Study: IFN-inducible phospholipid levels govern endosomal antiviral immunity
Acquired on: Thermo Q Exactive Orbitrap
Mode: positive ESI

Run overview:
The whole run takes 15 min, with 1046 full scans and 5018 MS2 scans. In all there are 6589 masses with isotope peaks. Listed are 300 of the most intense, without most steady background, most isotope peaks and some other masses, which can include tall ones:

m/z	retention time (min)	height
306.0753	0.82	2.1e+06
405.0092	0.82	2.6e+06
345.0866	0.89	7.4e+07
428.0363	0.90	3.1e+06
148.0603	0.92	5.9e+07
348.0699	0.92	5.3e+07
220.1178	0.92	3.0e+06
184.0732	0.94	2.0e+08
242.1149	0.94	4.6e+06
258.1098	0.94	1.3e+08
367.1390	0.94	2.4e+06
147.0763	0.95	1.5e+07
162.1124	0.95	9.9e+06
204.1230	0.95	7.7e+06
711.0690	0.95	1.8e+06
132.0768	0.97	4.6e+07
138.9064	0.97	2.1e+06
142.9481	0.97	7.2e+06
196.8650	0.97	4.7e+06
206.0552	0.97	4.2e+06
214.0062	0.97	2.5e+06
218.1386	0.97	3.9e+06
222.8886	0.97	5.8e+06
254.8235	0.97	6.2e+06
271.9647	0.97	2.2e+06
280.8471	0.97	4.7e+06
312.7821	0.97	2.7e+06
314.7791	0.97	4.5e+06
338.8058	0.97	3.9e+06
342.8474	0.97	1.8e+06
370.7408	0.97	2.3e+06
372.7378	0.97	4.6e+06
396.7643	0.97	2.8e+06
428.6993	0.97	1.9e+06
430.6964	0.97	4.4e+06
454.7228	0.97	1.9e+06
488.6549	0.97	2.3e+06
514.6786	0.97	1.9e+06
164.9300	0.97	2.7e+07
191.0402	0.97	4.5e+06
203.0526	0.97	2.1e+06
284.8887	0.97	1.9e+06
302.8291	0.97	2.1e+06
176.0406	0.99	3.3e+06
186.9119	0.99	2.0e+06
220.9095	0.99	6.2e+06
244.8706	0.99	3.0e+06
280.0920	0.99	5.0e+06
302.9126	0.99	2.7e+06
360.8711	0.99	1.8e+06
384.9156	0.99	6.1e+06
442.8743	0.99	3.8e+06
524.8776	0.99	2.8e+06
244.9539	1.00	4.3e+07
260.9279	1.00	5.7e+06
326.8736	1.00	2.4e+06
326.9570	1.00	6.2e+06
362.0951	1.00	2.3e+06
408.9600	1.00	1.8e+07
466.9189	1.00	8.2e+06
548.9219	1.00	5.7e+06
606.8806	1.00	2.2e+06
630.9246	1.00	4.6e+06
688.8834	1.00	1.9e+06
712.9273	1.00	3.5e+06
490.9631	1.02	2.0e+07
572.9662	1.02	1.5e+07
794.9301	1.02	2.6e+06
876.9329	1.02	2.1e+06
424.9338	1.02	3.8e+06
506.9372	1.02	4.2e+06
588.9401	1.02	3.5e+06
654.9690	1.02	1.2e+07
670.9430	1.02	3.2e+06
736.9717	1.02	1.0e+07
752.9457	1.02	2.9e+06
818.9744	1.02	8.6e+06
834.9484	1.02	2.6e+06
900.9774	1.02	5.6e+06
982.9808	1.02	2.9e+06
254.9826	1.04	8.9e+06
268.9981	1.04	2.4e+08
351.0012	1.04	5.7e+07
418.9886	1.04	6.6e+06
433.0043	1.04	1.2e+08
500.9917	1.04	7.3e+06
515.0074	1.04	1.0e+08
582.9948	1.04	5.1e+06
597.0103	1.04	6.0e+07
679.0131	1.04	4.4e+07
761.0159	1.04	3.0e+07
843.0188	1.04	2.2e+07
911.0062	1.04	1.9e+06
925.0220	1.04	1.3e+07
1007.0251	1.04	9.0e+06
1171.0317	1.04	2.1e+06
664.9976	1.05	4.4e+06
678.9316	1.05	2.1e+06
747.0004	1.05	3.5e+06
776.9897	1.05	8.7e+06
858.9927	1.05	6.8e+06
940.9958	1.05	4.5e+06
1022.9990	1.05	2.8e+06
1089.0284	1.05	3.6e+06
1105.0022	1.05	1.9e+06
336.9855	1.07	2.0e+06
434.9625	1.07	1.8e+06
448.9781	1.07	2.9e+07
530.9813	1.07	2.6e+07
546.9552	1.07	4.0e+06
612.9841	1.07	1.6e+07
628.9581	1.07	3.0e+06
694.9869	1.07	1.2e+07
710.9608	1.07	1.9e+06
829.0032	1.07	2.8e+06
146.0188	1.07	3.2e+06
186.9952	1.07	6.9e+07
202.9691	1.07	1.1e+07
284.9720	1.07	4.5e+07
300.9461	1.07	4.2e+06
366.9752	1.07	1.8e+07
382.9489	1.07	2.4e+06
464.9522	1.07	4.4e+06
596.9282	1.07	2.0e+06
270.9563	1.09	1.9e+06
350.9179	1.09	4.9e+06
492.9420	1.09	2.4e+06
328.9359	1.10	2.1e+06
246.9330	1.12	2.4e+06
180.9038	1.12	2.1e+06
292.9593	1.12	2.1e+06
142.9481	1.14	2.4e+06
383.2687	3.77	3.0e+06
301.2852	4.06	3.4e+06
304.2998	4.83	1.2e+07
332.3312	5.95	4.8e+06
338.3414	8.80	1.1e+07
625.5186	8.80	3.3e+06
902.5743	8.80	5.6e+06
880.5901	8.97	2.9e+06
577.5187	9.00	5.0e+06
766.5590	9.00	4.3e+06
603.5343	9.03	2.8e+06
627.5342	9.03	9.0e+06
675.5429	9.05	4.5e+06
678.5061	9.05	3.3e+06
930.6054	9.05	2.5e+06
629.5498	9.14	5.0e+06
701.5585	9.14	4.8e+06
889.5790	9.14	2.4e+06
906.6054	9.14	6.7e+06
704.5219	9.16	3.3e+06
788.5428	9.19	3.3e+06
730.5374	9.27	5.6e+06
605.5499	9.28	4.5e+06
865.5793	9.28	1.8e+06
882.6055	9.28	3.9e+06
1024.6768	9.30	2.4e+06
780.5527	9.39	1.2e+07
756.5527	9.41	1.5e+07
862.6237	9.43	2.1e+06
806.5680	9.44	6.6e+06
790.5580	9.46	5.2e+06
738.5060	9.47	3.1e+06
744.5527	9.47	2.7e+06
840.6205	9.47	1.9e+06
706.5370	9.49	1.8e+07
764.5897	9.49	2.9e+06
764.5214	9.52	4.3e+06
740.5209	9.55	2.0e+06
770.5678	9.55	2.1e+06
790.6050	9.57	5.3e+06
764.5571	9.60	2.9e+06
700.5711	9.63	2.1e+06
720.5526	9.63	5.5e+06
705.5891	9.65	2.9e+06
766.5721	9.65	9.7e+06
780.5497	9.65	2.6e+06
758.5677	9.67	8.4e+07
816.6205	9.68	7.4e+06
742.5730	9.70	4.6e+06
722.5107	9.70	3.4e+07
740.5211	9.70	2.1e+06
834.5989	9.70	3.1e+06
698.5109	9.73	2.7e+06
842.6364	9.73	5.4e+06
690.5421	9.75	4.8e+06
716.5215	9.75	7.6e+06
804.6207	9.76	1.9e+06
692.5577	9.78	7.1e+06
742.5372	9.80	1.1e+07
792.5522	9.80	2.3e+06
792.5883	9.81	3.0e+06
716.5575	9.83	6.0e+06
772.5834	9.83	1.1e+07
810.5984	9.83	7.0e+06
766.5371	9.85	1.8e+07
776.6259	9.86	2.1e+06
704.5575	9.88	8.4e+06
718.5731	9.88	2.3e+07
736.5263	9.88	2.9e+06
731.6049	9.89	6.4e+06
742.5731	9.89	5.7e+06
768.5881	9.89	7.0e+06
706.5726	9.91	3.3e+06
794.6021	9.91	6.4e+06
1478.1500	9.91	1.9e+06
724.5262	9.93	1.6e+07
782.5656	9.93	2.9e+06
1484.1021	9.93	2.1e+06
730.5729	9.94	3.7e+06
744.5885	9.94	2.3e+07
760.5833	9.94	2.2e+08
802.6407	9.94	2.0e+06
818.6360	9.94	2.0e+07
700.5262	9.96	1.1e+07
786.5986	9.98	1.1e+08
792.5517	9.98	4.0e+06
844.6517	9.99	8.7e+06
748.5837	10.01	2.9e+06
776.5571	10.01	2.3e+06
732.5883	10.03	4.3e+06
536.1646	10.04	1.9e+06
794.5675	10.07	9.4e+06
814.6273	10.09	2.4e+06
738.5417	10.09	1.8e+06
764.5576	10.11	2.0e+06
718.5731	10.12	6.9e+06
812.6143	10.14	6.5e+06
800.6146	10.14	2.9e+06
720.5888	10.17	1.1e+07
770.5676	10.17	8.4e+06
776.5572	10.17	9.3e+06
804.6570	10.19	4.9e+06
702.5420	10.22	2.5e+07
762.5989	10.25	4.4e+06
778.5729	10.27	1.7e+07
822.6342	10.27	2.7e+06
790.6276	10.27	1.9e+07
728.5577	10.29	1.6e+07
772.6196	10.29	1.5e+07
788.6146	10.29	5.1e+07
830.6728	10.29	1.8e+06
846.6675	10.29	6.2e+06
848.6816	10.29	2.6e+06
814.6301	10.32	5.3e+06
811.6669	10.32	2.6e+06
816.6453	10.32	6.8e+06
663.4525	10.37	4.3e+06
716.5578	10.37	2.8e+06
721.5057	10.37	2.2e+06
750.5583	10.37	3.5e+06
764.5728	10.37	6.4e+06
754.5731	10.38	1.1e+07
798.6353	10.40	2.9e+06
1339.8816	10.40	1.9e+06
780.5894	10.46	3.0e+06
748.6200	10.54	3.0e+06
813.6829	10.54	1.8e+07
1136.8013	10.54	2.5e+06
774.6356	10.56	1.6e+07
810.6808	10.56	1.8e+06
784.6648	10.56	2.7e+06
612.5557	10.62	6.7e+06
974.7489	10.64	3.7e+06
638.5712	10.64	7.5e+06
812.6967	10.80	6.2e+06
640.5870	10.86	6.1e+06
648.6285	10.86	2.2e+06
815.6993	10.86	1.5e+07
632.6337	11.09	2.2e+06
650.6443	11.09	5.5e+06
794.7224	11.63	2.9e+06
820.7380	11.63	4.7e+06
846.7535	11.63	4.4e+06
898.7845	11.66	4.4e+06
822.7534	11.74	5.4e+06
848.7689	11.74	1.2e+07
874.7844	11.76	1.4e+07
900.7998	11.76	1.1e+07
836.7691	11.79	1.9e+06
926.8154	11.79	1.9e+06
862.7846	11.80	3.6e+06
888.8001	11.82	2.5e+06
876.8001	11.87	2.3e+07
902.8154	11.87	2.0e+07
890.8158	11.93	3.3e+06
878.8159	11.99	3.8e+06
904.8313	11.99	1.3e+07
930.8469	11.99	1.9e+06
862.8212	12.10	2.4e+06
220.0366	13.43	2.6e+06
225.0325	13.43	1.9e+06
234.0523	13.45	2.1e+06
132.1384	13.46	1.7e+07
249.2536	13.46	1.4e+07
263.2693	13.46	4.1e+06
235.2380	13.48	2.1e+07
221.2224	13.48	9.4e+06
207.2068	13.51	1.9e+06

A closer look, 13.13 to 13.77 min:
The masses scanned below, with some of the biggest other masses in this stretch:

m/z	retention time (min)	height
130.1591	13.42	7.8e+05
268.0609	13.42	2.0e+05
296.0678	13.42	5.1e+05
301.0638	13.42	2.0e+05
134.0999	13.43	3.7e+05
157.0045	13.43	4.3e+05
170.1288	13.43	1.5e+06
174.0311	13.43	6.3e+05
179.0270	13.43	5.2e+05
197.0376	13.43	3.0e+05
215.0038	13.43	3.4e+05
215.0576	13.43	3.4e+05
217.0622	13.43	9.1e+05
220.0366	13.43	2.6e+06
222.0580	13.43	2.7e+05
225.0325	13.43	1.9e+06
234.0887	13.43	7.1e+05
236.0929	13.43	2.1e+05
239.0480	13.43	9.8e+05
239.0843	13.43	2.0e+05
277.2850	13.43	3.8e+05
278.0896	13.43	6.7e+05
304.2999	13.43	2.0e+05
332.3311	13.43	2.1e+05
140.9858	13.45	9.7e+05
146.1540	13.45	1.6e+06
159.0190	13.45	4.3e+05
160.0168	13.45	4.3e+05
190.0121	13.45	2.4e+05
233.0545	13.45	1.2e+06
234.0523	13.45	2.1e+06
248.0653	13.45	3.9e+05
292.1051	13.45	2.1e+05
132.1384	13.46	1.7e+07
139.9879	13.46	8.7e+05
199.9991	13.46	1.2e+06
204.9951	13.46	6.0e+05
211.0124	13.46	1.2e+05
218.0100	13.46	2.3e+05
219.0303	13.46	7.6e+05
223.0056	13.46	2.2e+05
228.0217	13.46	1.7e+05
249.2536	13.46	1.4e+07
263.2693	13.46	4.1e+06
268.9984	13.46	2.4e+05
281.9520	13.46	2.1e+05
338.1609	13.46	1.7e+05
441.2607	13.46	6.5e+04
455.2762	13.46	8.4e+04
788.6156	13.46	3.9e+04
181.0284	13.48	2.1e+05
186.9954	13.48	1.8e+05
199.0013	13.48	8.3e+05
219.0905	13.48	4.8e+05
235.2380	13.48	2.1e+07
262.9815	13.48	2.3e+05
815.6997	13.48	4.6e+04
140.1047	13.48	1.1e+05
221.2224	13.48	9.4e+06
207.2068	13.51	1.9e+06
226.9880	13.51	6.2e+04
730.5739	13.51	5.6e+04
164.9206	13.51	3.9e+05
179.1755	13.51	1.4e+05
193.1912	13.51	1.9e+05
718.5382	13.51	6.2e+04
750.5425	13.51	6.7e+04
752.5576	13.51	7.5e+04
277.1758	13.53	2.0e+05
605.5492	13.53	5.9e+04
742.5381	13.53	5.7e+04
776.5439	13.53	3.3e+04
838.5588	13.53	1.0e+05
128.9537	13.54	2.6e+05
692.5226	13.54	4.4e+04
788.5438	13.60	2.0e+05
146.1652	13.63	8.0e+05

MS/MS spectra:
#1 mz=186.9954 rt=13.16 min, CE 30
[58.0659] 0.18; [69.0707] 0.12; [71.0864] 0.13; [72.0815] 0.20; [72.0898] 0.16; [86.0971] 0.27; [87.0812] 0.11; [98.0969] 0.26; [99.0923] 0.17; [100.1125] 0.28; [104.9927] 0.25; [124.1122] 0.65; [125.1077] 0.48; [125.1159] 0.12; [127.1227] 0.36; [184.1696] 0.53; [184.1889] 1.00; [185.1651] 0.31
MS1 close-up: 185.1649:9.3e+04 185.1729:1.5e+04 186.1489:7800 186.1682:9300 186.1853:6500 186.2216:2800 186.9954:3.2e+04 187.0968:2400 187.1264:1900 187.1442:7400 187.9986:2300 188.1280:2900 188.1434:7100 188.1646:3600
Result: No formula scored well. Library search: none.

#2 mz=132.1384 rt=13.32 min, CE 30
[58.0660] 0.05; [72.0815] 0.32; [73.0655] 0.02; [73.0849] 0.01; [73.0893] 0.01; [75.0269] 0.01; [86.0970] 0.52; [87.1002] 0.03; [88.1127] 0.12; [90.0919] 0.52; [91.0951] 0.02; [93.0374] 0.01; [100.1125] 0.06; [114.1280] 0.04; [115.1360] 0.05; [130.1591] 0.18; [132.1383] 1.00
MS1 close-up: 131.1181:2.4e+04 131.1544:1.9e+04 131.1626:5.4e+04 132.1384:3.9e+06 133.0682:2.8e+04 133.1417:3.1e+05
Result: Ion formula C7H18NO+; adduct and structure open. Likely class: Organonitrogen compounds.
Annotated peaks:
58.0660 = C3H8N+ (loss of C4H10O)
72.0815 = C4H10N+ (loss of C3H8O)
73.0655 = C4H9O+ (loss of C3H9N)
86.0970 = C5H12N+ (loss of C2H6O)
88.1127 = C5H14N+ (loss of C2H4O)
90.0919 = C4H12NO+ (loss of C3H6)
100.1125 = C6H14N+ (loss of CH4O)
114.1280 = C7H16N+ (loss of H2O)
132.1383 = C7H18NO+ (precursor)

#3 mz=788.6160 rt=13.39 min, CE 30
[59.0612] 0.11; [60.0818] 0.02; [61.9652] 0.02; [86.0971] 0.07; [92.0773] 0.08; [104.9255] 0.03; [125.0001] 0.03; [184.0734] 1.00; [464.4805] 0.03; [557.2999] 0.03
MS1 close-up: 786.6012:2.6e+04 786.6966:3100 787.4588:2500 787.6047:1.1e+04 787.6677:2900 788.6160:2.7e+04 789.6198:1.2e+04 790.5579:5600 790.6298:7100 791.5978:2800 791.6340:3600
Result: Fragments are those of a phosphatidylcholine. Mass fits PC 36:1, C44H86NO8P, as [M+H]+. Only the total of carbons and double bonds is known.
Annotated peaks:
86.0971 = C5H12N+
184.0734 = C5H15NO4P+

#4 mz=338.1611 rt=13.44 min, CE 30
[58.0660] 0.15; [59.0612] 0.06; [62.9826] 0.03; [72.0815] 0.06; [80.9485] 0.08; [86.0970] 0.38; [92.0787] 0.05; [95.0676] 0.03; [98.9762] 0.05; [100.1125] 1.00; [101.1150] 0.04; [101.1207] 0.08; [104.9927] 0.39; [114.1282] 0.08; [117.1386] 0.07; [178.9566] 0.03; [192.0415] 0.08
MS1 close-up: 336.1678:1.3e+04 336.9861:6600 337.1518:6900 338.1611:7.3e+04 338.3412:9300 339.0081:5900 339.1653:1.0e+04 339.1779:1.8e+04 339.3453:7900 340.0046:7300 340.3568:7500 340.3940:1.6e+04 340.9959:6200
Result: By mass alone: 117.1386 C6H17N2+, 114.1282 C7H16N+, 100.1125 C6H14N+, 86.0970 C5H12N+, 72.0815 C4H10N+, 59.0612 C2H7N2+, 58.0660 C3H8N+. No formula scored well. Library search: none.

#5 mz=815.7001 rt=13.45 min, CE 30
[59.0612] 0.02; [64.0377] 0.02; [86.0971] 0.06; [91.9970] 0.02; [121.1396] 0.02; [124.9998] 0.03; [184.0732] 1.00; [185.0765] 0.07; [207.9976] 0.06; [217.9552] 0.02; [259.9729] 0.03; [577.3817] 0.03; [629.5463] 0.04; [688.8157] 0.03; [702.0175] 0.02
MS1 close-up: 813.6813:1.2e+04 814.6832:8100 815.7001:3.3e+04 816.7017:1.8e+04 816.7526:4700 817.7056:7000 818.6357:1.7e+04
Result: sphingomyelin; SM 42:1;O2; C47H95N2O6P; [M+H]+. Sum composition; the individual chains are not resolved.
Annotated peaks:
86.0971 = C5H12N+
184.0732 = C5H15NO4P+

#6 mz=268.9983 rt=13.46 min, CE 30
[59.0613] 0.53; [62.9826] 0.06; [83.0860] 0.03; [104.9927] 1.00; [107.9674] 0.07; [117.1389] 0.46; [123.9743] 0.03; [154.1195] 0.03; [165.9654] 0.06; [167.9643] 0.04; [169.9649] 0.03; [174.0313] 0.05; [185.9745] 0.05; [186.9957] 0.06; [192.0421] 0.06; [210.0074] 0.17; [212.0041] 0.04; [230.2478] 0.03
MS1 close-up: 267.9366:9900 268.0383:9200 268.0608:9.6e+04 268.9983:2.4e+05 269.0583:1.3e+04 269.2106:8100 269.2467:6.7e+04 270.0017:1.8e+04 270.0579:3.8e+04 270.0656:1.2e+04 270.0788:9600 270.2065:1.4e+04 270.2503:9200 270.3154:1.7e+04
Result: By mass alone: 59.0613 C2H7N2+. No formula scored well. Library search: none.

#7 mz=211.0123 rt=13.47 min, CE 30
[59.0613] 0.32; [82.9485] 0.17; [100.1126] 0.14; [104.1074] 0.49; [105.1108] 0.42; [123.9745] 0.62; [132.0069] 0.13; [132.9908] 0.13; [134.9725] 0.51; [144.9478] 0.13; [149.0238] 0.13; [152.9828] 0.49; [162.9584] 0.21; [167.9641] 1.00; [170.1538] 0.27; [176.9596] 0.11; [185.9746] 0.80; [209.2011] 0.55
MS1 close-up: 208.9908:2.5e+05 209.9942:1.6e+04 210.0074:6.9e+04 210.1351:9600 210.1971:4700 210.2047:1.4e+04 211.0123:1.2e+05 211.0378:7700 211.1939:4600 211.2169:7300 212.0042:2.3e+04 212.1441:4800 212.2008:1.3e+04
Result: By mass alone: 59.0613 C2H7N2+. No formula scored well. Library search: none.

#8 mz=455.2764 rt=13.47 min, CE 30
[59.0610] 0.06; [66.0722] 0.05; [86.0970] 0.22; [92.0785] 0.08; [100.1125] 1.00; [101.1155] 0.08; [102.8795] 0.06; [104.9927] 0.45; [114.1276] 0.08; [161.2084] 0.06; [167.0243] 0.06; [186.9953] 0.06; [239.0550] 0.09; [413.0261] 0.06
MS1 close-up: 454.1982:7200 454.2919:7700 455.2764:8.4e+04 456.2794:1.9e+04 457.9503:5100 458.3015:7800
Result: By mass alone: 114.1276 C7H16N+, 100.1125 C6H14N+, 86.0970 C5H12N+, 59.0610 C2H7N2+. No formula scored well. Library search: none.

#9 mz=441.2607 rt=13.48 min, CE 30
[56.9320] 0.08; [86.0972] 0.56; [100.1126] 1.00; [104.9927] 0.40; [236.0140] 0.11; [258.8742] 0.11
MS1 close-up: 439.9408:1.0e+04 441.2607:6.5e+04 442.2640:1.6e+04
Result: By mass alone: 100.1126 C6H14N+, 86.0972 C5H12N+. No formula scored well. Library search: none.

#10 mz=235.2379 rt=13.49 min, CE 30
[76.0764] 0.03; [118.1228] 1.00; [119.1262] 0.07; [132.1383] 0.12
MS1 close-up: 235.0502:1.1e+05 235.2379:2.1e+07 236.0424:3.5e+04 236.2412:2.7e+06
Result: Best ion formula, uncertain: C12H31N2O2+. This spectrum alone may not be enough to confirm it.
Annotated peaks:
118.1228 = C6H16NO+
132.1383 = C7H18NO+

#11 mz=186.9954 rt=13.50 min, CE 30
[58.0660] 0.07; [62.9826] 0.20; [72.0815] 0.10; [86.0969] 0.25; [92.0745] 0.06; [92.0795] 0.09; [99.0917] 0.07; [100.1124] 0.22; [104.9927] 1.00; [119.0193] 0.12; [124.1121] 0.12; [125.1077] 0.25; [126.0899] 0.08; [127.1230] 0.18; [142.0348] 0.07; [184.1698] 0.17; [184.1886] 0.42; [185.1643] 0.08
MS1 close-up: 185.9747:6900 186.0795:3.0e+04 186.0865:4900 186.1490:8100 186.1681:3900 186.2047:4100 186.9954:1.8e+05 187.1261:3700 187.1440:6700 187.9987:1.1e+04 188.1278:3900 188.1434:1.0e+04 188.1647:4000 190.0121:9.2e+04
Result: No formula scored well. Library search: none.

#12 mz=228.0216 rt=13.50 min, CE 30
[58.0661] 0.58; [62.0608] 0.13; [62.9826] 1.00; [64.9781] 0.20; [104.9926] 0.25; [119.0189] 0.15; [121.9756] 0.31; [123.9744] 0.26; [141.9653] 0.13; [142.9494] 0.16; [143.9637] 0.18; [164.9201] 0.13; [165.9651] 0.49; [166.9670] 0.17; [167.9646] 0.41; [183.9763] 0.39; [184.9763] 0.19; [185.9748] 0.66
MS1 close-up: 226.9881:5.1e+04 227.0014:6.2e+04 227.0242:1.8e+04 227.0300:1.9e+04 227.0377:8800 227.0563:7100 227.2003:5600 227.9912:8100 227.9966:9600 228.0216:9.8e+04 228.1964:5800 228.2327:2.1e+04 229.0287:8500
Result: Likely inorganic or metal-containing ion.

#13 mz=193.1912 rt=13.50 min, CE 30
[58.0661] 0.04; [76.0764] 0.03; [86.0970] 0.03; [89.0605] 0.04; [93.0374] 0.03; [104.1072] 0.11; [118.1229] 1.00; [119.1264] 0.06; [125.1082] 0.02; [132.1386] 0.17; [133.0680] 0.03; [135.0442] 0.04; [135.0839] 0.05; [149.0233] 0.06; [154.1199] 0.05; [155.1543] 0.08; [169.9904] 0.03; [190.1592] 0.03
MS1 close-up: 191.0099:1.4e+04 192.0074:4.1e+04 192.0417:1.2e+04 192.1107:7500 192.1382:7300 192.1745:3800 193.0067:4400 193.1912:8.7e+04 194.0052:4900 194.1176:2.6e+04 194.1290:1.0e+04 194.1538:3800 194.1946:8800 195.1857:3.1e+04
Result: By mass alone: 132.1386 C7H18NO+, 118.1229 C6H16NO+, 104.1072 C5H14NO+. No formula scored well. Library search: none.

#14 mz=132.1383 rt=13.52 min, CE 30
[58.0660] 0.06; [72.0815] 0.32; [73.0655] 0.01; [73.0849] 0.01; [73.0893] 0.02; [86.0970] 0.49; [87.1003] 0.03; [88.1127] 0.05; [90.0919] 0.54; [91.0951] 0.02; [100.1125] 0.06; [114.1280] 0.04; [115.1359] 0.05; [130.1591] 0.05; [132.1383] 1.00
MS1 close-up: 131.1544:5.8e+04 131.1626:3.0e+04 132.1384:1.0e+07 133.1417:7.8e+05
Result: Elutes with scan 10, whose fragments include this mass, so it may be a piece broken off in the ion source. From this scan alone: Ion formula C7H18NO+; adduct and structure open. Likely class: Organonitrogen compounds.
Annotated peaks:
58.0660 = C3H8N+ (loss of C4H10O)
72.0815 = C4H10N+ (loss of C3H8O)
86.0970 = C5H12N+ (loss of C2H6O)
88.1127 = C5H14N+ (loss of C2H4O)
90.0919 = C4H12NO+ (loss of C3H6)
100.1125 = C6H14N+ (loss of CH4O)
114.1280 = C7H16N+ (loss of H2O)
132.1383 = C7H18NO+ (precursor)

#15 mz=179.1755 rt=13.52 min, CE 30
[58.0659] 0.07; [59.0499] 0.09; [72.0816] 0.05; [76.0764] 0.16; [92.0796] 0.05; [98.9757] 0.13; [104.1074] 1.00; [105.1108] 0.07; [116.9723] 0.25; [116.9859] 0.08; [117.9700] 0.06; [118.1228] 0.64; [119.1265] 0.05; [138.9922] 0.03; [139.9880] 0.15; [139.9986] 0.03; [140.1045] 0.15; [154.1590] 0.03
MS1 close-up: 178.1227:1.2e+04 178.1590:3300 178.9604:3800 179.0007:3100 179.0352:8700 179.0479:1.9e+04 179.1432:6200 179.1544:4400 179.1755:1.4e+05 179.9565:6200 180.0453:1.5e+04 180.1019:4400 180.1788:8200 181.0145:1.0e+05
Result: Ion formula C8H23N2O2+; adduct and structure open. Another ion of the same compound would help confirm this.
Annotated peaks:
58.0659 = C3H8N+
59.0499 = C3H7O+
72.0816 = C4H10N+
76.0764 = C3H10NO+
104.1074 = C5H14NO+ (loss of C3H9NO)
118.1228 = C6H16NO+ (loss of C2H7NO)

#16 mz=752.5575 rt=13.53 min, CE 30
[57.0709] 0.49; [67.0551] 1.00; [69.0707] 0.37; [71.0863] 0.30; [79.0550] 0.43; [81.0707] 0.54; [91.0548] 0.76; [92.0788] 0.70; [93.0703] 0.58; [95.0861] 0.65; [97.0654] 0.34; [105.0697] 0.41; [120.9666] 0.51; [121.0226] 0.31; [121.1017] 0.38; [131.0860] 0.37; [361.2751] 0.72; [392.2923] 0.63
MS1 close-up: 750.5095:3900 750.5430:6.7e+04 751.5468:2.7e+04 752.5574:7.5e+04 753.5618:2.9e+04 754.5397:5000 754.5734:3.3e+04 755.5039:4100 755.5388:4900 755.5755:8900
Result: Best ion formula, uncertain: C41H80NNaO7P+.
Annotated peaks:
57.0709 = C4H9+
67.0551 = C5H7+
69.0707 = C5H9+
71.0863 = C5H11+
79.0550 = C6H7+
81.0707 = C6H9+
91.0548 = C7H7+
93.0703 = C7H9+
95.0861 = C7H11+
97.0654 = C6H9O+
105.0697 = C8H9+
121.1017 = C9H13+
131.0860 = C10H11+
361.2751 = C23H37O3+

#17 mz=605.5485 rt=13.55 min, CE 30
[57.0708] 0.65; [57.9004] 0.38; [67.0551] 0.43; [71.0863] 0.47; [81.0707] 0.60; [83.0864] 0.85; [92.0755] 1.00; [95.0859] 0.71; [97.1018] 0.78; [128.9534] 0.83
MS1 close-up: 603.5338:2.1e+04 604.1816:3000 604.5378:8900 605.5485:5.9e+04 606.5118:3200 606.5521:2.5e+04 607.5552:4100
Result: Best ion formula, uncertain: C39H73O4+.
Annotated peaks:
57.0708 = C4H9+
67.0551 = C5H7+
71.0863 = C5H11+
81.0707 = C6H9+
83.0864 = C6H11+
95.0859 = C7H11+
97.1018 = C7H13+

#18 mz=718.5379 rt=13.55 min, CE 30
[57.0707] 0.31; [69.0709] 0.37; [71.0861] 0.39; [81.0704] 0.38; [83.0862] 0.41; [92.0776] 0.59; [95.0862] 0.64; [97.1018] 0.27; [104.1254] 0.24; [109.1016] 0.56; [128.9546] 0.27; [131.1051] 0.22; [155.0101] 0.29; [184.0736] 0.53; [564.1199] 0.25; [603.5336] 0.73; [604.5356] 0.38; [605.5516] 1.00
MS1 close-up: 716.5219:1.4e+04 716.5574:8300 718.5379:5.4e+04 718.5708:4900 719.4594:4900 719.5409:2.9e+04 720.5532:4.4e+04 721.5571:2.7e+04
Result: Fragments are those of a phosphatidylcholine. Mass fits PC 31:1, C39H76NO8P, as [M+H]+.
Annotated peaks:
57.0707 = C4H9+
69.0709 = C5H9+
71.0861 = C5H11+
81.0704 = C6H9+
83.0862 = C6H11+
95.0862 = C7H11+
97.1018 = C7H13+
109.1016 = C8H13+
155.0101 = C3H8O5P+
184.0736 = C5H15NO4P+

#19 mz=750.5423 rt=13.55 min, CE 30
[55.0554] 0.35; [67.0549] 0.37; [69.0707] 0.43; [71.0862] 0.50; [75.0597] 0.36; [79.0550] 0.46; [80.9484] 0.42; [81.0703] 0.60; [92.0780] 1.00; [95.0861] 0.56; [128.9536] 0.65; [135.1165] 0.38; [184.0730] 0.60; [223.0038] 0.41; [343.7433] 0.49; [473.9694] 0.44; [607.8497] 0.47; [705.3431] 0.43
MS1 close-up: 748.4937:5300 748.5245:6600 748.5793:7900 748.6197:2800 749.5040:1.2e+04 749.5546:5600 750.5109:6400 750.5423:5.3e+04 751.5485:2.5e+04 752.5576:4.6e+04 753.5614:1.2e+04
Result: Best ion formula, uncertain: C43H77NO7P+.
Annotated peaks:
55.0554 = C4H7+
67.0549 = C5H7+
69.0707 = C5H9+
71.0862 = C5H11+
79.0550 = C6H7+
81.0703 = C6H9+
95.0861 = C7H11+
135.1165 = C10H15+

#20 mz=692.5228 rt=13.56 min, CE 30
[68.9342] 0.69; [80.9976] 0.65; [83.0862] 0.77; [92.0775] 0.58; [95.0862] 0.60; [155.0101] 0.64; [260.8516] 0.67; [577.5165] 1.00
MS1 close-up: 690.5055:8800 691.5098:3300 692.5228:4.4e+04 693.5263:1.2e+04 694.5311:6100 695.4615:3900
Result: Best ion formula, uncertain: C37H75NO8P+.

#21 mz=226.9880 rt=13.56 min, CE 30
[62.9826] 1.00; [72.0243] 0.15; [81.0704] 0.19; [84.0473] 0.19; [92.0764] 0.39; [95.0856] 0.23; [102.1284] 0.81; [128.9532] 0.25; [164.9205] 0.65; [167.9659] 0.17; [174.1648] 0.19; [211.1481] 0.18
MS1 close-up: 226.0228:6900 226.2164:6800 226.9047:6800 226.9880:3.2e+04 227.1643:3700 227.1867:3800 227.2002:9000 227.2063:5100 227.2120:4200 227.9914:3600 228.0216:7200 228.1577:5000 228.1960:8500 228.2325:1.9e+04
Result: Likely inorganic or metal-containing ion. This scan alone may not settle the call. The spectrum may be mixed.

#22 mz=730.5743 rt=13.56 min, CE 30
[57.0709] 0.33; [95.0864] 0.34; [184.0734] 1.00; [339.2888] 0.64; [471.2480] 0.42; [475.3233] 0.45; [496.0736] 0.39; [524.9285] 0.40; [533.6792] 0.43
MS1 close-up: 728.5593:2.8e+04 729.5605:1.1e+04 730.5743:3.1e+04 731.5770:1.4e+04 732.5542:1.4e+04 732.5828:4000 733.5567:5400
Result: Ion formula C41H81NO7P+; adduct and structure open.

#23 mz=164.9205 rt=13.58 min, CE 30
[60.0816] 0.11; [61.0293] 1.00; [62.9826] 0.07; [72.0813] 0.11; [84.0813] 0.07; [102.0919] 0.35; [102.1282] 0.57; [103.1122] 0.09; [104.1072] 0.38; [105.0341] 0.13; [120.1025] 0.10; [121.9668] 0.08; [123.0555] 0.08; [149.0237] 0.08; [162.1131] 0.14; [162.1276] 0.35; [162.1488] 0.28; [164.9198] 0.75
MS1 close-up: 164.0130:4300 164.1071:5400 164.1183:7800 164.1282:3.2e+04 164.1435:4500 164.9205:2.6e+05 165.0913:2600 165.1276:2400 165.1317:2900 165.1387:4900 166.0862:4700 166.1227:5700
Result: No formula scored well. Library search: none.

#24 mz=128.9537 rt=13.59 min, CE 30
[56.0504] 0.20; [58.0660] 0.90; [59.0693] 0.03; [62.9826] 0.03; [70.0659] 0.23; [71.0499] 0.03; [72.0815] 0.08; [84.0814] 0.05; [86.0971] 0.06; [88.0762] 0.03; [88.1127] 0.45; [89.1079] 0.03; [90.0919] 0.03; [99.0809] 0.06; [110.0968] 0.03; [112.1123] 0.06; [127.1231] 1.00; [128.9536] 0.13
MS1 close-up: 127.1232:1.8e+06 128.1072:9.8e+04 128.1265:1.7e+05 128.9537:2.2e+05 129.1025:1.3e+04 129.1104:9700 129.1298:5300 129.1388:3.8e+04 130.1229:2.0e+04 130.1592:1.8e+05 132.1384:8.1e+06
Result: No formula scored well. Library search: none.

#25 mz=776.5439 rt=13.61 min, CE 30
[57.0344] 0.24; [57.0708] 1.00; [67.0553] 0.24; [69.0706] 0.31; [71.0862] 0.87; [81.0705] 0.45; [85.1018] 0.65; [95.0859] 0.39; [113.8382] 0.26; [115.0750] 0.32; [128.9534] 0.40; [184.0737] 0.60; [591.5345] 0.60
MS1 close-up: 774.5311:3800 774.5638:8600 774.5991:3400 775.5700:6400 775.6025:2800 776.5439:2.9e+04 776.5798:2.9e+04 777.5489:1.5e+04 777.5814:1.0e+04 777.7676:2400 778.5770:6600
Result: Lipid: PS 35:1 (C41H78NO10P, [M+H]+). Sum composition; the individual chains are not resolved.
Annotated peaks:
57.0344 = C3H5O+
57.0708 = C4H9+
67.0553 = C5H7+
69.0706 = C5H9+
71.0862 = C5H11+
81.0705 = C6H9+
85.1018 = C6H13+
95.0859 = C7H11+
115.0750 = C6H11O2+
591.5345 = C38H71O4+

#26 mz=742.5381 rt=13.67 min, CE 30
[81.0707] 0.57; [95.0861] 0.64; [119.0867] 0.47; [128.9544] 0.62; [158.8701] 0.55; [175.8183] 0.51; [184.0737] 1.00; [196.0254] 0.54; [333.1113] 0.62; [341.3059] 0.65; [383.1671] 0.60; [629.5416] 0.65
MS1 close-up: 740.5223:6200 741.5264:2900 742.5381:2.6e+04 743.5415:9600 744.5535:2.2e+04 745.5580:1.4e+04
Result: Best ion formula, uncertain: C41H77NO8P+. Likely class: Glycerophospholipids.
Annotated peaks:
81.0707 = C6H9+
95.0861 = C7H11+
119.0867 = C9H11+
184.0737 = C5H15NO4P+
196.0254 = C8H6NO5+
333.1113 = C14H22O7P+
341.3059 = C21H41O3+
629.5416 = C40H71NO4+•

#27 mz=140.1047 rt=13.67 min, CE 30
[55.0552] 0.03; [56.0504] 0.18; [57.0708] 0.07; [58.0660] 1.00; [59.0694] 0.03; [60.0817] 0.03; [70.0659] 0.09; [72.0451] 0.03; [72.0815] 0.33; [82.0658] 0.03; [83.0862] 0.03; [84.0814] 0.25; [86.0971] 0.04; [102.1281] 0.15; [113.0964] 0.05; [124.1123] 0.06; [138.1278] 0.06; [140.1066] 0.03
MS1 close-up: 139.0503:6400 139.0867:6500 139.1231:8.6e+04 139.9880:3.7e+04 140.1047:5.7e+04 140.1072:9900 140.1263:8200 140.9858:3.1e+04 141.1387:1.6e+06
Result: Best ion formula, uncertain: C6H15NNaO+. The spectrum may be mixed.
Candidates for C6H15NO [M+Na]+, with the chance of each:
N,N-Diethylethanolamine, CCN(CC)CCO, p=10%
other, p=90%
Annotated peaks:
56.0504 = C3H6N+
57.0708 = C4H9+ (loss of C2H6NNaO)
58.0660 = C3H8N+ (loss of C3H7NaO)
70.0659 = C4H8N+
72.0815 = C4H10N+ (loss of C2H5NaO)
84.0814 = C5H10N+
86.0971 = C5H12N+ (loss of CH3NaO)
140.1066 = C6H15NNaO+ (precursor)

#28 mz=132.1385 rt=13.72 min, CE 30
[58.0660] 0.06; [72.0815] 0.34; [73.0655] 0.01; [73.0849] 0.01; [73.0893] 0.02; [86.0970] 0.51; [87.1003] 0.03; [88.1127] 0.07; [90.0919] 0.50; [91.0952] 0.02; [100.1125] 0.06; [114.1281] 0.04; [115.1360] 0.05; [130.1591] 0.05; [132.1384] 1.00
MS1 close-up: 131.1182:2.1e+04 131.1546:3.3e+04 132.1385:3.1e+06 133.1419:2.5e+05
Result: This mass peaks at the same time as that of scan 10, which has this ion among its fragments, so it may be a piece formed before the scan. Going by this scan only: Ion formula C7H18NO+; adduct and structure open. Likely class: Organonitrogen compounds.
Annotated peaks:
58.0660 = C3H8N+ (loss of C4H10O)
72.0815 = C4H10N+ (loss of C3H8O)
86.0970 = C5H12N+ (loss of C2H6O)
88.1127 = C5H14N+ (loss of C2H4O)
90.0919 = C4H12NO+ (loss of C3H6)
100.1125 = C6H14N+ (loss of CH4O)
114.1281 = C7H16N+ (loss of H2O)
132.1384 = C7H18NO+ (precursor)

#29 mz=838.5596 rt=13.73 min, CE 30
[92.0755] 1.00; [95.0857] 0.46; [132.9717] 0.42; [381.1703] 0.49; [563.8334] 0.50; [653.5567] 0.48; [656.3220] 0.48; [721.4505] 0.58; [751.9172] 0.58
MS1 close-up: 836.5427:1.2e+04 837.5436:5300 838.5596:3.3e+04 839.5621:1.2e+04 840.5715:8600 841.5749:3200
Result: [M+H]+ of PS 40:5, C46H80NO10P (rule-based lipid annotation). Sum composition; the individual chains are not resolved.
Annotated peaks:
95.0857 = C7H11+

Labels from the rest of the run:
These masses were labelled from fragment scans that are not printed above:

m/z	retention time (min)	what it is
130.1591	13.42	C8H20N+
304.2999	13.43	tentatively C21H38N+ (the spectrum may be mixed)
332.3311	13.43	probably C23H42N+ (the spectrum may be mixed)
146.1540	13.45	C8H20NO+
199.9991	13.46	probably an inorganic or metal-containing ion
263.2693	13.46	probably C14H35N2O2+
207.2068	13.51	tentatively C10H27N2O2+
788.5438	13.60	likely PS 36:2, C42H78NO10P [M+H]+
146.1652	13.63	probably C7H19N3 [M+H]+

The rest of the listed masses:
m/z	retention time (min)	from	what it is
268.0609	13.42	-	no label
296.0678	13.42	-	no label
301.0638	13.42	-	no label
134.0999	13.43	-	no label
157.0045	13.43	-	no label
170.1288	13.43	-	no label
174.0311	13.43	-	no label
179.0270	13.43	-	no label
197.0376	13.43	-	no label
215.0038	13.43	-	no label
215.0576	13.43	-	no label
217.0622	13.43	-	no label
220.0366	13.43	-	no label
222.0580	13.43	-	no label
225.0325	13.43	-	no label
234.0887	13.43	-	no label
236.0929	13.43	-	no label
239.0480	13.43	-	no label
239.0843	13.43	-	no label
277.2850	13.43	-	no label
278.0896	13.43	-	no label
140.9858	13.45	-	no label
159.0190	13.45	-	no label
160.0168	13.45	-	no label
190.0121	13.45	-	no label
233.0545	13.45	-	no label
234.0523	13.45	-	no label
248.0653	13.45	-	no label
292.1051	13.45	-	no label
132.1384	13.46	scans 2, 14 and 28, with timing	C7H18NO+, probably an in-source fragment of the molecule that gives 235.2380 (tentatively C12H31N2O2+)
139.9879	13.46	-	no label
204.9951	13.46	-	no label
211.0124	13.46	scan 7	no label
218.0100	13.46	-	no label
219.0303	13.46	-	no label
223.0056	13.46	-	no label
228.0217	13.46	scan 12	probably an inorganic or metal-containing ion
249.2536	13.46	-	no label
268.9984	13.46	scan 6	no label
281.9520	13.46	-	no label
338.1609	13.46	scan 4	no label
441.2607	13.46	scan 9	no label
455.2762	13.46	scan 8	no label
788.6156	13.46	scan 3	PC 36:1, C44H86NO8P [M+H]+
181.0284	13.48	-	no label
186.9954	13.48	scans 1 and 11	no label
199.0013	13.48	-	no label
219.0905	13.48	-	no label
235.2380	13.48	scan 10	tentatively C12H31N2O2+
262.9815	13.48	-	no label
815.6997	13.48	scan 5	SM 42:1;O2, C47H95N2O6P [M+H]+
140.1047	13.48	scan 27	tentatively C6H15NNaO+ (the spectrum may be mixed)
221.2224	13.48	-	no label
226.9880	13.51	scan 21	probably an inorganic or metal-containing ion
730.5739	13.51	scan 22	probably C41H81NO7P+
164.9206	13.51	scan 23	no label
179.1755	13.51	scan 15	probably C8H23N2O2+
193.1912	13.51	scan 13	no label
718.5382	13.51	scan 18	PC 31:1, C39H76NO8P [M+H]+
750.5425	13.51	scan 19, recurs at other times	tentatively C43H77NO7P+ (perhaps background, or a peak's tail)
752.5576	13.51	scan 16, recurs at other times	tentatively C41H80NNaO7P+ (perhaps background, or a peak's tail)
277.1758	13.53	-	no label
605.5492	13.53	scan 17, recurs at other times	tentatively C39H73O4+ (perhaps background, or a peak's tail)
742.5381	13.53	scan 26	tentatively C41H77NO8P+
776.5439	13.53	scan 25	PS 35:1, C41H78NO10P [M+H]+
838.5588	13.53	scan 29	PS 40:5, C46H80NO10P [M+H]+
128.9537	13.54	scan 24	no label
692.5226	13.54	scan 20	tentatively C37H75NO8P+